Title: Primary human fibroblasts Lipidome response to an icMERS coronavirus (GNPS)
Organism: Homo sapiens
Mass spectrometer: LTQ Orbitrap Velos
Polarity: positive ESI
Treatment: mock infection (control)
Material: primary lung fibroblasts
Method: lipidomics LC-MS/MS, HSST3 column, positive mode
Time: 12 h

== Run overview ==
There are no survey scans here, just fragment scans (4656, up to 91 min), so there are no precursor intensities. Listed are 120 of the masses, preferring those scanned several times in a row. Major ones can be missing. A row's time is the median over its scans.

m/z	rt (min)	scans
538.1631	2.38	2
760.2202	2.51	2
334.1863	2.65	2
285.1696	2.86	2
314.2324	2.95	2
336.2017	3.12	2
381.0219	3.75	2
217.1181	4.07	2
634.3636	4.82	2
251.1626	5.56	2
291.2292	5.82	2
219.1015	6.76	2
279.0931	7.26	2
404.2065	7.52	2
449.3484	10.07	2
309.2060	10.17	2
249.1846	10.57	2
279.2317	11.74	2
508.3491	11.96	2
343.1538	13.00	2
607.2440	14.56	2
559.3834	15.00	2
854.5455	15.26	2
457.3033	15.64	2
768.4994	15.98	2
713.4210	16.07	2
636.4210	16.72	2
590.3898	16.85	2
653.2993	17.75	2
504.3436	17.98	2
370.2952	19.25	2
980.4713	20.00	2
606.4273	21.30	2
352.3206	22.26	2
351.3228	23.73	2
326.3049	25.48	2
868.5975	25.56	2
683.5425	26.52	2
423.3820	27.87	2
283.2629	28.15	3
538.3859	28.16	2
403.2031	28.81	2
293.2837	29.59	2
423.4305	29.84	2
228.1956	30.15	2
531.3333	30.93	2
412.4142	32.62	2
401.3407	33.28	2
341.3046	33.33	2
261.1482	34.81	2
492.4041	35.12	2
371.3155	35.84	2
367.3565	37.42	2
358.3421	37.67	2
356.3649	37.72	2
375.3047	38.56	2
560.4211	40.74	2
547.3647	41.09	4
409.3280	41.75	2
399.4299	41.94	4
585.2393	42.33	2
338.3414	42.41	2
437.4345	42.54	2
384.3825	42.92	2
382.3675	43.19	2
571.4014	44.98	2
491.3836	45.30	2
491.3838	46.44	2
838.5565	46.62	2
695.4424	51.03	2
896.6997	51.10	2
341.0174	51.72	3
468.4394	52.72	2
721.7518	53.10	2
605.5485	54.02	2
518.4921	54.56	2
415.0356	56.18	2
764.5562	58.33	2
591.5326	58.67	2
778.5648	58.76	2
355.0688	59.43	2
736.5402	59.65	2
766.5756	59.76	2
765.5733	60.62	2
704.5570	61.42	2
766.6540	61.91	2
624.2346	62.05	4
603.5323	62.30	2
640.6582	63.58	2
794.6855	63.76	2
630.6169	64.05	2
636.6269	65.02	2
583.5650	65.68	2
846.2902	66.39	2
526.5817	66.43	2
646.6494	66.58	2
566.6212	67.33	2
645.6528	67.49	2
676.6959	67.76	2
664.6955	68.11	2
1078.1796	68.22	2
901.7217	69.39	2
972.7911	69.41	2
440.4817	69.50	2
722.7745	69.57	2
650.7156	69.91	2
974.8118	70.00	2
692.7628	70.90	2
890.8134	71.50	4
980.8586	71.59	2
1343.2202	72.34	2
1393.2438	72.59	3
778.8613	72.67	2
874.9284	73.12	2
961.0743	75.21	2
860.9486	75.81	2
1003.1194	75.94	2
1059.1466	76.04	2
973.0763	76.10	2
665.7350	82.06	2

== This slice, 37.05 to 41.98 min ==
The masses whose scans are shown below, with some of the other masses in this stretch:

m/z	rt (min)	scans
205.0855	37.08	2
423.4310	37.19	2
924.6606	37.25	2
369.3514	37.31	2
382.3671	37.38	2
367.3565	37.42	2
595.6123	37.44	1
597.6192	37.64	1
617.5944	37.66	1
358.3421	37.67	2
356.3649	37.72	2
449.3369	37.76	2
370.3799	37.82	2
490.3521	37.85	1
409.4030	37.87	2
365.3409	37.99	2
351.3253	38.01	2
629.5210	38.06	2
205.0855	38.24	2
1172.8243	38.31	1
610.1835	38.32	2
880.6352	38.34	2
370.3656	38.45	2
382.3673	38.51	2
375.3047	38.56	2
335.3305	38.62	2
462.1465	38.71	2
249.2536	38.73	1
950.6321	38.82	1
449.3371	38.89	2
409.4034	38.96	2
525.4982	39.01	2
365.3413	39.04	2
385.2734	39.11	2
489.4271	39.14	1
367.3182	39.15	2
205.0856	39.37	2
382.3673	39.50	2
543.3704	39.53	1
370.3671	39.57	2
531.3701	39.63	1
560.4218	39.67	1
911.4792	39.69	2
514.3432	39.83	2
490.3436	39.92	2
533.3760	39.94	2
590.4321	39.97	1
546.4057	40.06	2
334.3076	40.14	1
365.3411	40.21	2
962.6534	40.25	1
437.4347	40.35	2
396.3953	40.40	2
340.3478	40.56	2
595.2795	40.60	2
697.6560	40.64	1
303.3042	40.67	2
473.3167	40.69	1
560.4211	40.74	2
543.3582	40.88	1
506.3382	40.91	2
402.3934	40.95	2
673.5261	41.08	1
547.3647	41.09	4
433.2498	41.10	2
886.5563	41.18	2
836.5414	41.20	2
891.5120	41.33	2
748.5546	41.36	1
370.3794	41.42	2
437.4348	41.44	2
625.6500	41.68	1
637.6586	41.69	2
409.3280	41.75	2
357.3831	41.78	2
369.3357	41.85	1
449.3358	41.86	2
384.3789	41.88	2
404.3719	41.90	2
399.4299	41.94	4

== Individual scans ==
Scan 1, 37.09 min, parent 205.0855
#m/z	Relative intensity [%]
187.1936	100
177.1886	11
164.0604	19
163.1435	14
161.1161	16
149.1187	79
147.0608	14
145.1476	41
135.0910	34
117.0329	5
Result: Composition C12H13O3+; not identified further. This scan alone may not settle the call. Much of the strong signal is not assigned to this ion.

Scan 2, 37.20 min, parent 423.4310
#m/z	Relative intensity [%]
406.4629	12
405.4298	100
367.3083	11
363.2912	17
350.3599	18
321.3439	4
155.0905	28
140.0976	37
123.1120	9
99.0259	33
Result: Best ion formula, uncertain: C27H55N2O+. This scan alone may not settle the call. Much of the strong signal is not assigned to this ion.

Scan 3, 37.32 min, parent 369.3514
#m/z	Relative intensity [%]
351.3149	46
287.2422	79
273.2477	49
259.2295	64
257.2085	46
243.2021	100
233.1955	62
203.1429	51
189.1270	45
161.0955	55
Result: Composition C27H45+; not identified further. This scan alone may not settle the call. Much of the strong signal is not assigned to this ion.

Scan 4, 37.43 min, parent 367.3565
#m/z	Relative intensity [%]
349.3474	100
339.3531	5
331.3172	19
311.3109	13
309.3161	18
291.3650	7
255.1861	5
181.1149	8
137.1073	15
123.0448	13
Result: A weak lead: FA 24:1, C24H46O2, [M+H]+.
Fragment ions:
  m/z 349.3474 C24H45O+ (H2O lost)
  m/z 309.3161 C21H41O+ (C3H6O lost)

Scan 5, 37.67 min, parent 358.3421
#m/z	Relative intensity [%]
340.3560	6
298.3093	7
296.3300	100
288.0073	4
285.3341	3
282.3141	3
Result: Ranked ion formulas (unconfirmed): C20H44N3O2+, score 0.36.

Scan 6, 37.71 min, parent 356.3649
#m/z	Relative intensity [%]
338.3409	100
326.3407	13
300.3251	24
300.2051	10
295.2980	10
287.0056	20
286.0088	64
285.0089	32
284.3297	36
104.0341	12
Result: Low-mass fragments fit 104.0341 C3H6NO3+.

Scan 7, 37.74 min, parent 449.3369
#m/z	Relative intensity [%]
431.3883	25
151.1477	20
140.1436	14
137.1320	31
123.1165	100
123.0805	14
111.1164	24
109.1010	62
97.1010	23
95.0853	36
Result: Ranked ion formulas (unconfirmed): C26H45N2O4+, score 0.56. Top candidate: [M+H]+ of C26H44N2O4. If C26H45N2O4+: assigned ions: 151.1477 C11H19+, 140.1436 C9H18N+, 137.1320 C10H17+, 123.1165 C9H15+, 123.0805 C8H11O+, 111.1164 C8H15+, 109.1010 C8H13+, 97.1010 C7H13+, 95.0853 C7H11+.

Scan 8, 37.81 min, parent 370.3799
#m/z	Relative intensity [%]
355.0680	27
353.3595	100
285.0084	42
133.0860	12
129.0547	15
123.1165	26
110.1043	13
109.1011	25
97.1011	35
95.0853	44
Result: Low-mass fragments fit 123.1165 C9H15+, 109.1011 C8H13+, 97.1011 C7H13+, 95.0853 C7H11+.

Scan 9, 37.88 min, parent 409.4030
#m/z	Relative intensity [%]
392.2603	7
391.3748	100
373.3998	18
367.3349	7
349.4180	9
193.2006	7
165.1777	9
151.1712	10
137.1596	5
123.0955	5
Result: Composition C27H53O2+; not identified further. This scan alone may not settle the call. Much of the strong signal is not assigned to this ion.

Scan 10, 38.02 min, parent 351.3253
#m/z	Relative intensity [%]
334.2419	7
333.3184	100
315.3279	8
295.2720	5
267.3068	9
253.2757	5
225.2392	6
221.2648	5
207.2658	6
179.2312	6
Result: Best ion formula, uncertain: C23H43O2+.

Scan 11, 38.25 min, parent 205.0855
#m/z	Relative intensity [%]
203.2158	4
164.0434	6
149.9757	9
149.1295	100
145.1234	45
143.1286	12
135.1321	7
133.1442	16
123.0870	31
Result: Composition C12H13O3+; not identified further. This scan alone may not settle the call. Much of the strong signal is not assigned to this ion.

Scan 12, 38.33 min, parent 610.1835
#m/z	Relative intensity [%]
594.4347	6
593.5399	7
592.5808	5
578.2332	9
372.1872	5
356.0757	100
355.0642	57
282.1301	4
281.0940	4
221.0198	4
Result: Likely siloxane background ion. This scan alone may not settle the call.

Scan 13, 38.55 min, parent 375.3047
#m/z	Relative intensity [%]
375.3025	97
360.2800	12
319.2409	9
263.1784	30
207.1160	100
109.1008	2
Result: Best ion formula, uncertain: C28H39+.
Fragment ions:
  m/z 375.3025 precursor
  m/z 319.2409 C24H31+ (C4H8 lost)
  m/z 263.1784 C20H23+ (C8H16 lost)
  m/z 207.1160 C16H15+ (C12H24 lost)

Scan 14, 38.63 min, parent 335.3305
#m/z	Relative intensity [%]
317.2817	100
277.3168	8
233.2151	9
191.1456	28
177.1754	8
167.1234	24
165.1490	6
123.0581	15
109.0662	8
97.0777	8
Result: Composition C23H43O+; not identified further. This scan alone may not settle the call. Much of the strong signal is not assigned to this ion.

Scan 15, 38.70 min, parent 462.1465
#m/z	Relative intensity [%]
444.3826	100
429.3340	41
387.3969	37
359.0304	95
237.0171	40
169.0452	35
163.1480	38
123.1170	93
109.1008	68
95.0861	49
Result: Best ion formula, uncertain: C22H30ClNNaO4S+. This scan alone may not settle the call.

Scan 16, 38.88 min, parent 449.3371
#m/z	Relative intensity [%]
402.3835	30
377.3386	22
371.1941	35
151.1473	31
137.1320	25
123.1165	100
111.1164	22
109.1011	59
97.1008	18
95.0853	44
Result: Low-mass fragments fit 151.1473 C11H19+, 137.1320 C10H17+, 123.1165 C9H15+, 111.1164 C8H15+, 109.1011 C8H13+, 97.1008 C7H13+, 95.0853 C7H11+. Ranked ion formulas (unconfirmed): C26H45N2O4+, score 0.18.

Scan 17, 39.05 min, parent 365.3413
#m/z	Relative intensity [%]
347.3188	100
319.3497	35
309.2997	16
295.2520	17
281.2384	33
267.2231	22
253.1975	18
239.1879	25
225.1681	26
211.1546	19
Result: Composition C24H45O2+; not identified further. This scan alone may not settle the call. Much of the strong signal is not assigned to this ion.

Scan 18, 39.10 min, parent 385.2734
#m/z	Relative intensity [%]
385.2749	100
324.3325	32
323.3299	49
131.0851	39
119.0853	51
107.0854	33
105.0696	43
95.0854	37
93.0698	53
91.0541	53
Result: Best ion formula, uncertain: C25H37O3+.
Fragment ions:
  m/z 385.2749 precursor
  m/z 131.0851 C10H11+
  m/z 119.0853 C9H11+
  m/z 107.0854 C8H11+
  m/z 105.0696 C8H9+
  m/z 95.0854 C7H11+
  m/z 93.0698 C7H9+
  m/z 91.0541 C7H7+

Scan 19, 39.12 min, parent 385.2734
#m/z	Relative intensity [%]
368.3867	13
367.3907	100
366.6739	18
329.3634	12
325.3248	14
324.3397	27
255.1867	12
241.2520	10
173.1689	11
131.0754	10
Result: Best ion formula, uncertain: C25H37O3+. This scan alone may not settle the call. Much of the strong signal is not assigned to this ion.

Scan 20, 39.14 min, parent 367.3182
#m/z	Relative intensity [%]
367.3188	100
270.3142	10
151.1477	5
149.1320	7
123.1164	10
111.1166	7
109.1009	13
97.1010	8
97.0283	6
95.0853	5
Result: Low-mass fragments fit 151.1477 C11H19+, 149.1320 C11H17+, 123.1164 C9H15+, 111.1166 C8H15+, 109.1009 C8H13+, 97.1010 C7H13+, 95.0853 C7H11+.

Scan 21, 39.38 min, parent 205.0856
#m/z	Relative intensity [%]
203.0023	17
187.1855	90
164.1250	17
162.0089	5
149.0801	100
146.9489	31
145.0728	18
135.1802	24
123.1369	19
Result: Composition C12H13O3+; not identified further. This scan alone may not settle the call. Much of the strong signal is not assigned to this ion.

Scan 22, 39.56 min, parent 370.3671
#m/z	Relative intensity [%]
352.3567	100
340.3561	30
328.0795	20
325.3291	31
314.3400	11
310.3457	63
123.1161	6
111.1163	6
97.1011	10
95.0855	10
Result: Composition C23H48NO2+; not identified further. This scan alone may not settle the call.
Fragment ions:
  m/z 352.3567 C23H46NO+ (H2O lost)
  m/z 340.3561 C22H46NO+ (CH2O lost)
  m/z 314.3400 C20H44NO+ (C3H4O lost)
  m/z 310.3457 C21H44N+ (C2H4O2 lost)
  m/z 123.1161 C9H15+
  m/z 111.1163 C8H15+
  m/z 97.1011 C7H13+
  m/z 95.0855 C7H11+

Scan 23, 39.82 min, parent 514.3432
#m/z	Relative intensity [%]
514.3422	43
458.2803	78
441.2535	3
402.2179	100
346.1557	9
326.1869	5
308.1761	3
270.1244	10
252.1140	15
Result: Losses from the precursor: C4H8 to 458.2803. Ranked ion formulas (unconfirmed): C31H49NO3P+, score 0.12.

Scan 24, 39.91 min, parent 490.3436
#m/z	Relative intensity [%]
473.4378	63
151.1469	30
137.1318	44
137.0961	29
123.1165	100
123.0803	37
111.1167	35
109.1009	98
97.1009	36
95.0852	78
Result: Low-mass fragments fit 137.1318 C10H17+, 123.1165 C9H15+, 111.1167 C8H15+, 109.1009 C8H13+, 97.1009 C7H13+, 95.0852 C7H11+.

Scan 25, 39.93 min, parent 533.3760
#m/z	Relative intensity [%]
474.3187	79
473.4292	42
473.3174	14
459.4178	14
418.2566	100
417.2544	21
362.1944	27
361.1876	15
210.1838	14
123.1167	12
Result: Low-mass fragments fit 123.1167 C9H15+.

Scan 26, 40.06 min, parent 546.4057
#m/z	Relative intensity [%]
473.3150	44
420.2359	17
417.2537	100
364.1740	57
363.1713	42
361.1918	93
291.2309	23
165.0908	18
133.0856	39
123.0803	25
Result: Unassigned.

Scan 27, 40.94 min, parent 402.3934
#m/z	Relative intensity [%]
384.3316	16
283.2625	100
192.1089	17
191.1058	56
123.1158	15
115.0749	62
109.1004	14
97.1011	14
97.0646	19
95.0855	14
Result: Low-mass fragments fit 97.1011 C7H13+, 95.0855 C7H11+. Ranked ion formulas (unconfirmed): C24H52NO3+, score 0.15.

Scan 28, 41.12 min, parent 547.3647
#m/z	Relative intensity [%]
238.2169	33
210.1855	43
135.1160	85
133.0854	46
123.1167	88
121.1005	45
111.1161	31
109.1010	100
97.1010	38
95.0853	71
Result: Low-mass fragments fit 123.1167 C9H15+, 121.1005 C9H13+, 111.1161 C8H15+, 109.1010 C8H13+, 97.1010 C7H13+, 95.0853 C7H11+.

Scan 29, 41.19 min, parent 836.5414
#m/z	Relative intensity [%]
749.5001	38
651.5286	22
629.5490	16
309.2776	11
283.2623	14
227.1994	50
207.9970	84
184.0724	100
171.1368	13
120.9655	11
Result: A weak lead: PS 40:6, C46H78NO10P, [M+H]+.
Fragment ions:
  m/z 629.5490 C41H73O4+
  m/z 309.2776 C20H37O2+
  m/z 283.2623 C18H35O2+
  m/z 227.1994 C14H27O2+
  m/z 184.0724 C5H15NO4P+
  m/z 171.1368 C10H19O2+

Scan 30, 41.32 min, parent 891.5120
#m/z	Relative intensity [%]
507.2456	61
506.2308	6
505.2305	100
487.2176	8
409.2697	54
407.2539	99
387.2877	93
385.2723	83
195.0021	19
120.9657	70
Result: Ion C50H77NaO10P+, likely [M+Na]+ of C50H77O10P; structure open. Likely class: Glycerophospholipids.
Fragment ions:
  m/z 195.0021 C3H9NaO6P+

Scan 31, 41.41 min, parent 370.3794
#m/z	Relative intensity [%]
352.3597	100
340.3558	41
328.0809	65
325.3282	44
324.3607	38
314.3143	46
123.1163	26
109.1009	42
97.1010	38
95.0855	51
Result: Low-mass fragments fit 123.1163 C9H15+, 109.1009 C8H13+, 97.1010 C7H13+, 95.0855 C7H11+.

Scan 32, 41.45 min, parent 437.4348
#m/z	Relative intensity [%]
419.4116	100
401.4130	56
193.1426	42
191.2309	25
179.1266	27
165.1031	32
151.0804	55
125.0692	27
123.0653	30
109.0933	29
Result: Composition C29H57O2+; not identified further. This scan alone may not settle the call. Much of the strong signal is not assigned to this ion.

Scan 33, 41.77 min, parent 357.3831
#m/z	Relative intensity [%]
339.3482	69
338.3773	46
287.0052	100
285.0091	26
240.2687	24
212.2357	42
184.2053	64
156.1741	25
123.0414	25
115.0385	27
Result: Low-mass fragments fit 156.1741 C10H22N+, 115.0385 C5H7O3+.

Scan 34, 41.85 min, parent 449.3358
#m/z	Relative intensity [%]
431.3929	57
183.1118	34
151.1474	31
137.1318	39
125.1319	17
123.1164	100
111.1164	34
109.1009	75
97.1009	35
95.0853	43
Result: Low-mass fragments fit 151.1474 C11H19+, 137.1318 C10H17+, 125.1319 C9H17+, 123.1164 C9H15+, 111.1164 C8H15+, 109.1009 C8H13+, 97.1009 C7H13+, 95.0853 C7H11+.

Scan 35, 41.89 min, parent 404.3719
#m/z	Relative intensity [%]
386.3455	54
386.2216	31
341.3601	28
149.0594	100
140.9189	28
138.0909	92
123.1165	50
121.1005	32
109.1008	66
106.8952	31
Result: Low-mass fragments fit 123.1165 C9H15+, 121.1005 C9H13+, 109.1008 C8H13+. Ranked ion formulas (unconfirmed): C23H50NO4+, score 0.27.

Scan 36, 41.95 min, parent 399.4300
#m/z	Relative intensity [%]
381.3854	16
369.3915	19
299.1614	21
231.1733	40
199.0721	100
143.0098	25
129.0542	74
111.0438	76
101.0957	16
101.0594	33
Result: No annotation.

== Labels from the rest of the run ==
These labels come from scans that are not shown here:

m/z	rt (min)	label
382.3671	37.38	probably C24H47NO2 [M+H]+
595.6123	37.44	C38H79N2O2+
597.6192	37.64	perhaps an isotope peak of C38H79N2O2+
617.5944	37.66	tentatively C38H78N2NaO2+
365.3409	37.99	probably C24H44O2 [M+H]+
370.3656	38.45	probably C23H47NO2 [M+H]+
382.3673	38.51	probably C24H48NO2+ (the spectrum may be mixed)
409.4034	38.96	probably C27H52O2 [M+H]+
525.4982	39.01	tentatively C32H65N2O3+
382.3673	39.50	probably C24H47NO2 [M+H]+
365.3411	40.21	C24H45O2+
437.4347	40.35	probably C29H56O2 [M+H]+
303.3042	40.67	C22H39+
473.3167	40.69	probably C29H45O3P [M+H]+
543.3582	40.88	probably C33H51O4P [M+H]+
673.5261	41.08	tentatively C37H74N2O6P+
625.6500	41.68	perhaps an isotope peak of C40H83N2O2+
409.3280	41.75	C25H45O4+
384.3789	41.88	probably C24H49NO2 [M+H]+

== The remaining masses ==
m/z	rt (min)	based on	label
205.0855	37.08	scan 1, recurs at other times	probably C12H13O3+ (the spectrum may be mixed) (perhaps background, or a peak's tail)
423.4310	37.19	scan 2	tentatively C27H55N2O+ (the spectrum may be mixed)
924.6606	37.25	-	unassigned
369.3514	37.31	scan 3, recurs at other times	probably C27H45+ (the spectrum may be mixed) (perhaps background, or a peak's tail)
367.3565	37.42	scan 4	tentatively FA 24:1, C24H46O2 [M+H]+
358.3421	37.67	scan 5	unassigned
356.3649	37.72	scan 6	unassigned
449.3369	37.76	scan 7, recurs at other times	unassigned (perhaps background, or a peak's tail)
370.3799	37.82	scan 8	unassigned
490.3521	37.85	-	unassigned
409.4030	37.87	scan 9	probably C27H53O2+ (the spectrum may be mixed)
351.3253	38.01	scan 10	tentatively C23H43O2+
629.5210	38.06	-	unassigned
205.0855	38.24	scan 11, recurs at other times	probably C12H13O3+ (the spectrum may be mixed) (perhaps background, or a peak's tail)
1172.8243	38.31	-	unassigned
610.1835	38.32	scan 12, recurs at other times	probably a siloxane background ion (perhaps background, or a peak's tail)
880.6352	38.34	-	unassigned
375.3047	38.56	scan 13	tentatively C28H39+
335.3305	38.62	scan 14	probably C23H43O+ (the spectrum may be mixed)
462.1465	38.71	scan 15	tentatively C22H30ClNNaO4S+
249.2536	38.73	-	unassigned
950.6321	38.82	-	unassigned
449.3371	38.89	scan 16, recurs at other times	unassigned (perhaps background, or a peak's tail)
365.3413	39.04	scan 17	probably C24H45O2+ (the spectrum may be mixed)
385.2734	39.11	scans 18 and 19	tentatively C25H37O3+
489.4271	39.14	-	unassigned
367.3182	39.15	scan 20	unassigned
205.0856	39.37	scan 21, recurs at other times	probably C12H13O3+ (the spectrum may be mixed) (perhaps background, or a peak's tail)
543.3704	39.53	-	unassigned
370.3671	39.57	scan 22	probably C23H48NO2+
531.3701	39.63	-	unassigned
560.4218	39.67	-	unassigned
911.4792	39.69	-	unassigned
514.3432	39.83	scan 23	unassigned
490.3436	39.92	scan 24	unassigned
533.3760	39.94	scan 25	unassigned
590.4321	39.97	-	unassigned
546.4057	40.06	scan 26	unassigned
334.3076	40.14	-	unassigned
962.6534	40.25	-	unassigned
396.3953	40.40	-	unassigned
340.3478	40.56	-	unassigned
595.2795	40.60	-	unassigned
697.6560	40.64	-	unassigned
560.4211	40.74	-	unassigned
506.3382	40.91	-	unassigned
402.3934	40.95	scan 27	unassigned
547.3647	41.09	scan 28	unassigned
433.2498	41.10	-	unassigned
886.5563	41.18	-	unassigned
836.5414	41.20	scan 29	tentatively PS 40:6, C46H78NO10P [M+H]+
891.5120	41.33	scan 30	probably C50H77O10P [M+Na]+
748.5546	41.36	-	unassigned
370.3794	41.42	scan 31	unassigned
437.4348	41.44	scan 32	probably C29H57O2+ (the spectrum may be mixed)
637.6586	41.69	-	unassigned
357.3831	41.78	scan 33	unassigned
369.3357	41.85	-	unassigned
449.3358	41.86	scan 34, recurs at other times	unassigned (perhaps background, or a peak's tail)
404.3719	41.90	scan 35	unassigned
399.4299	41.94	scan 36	unassigned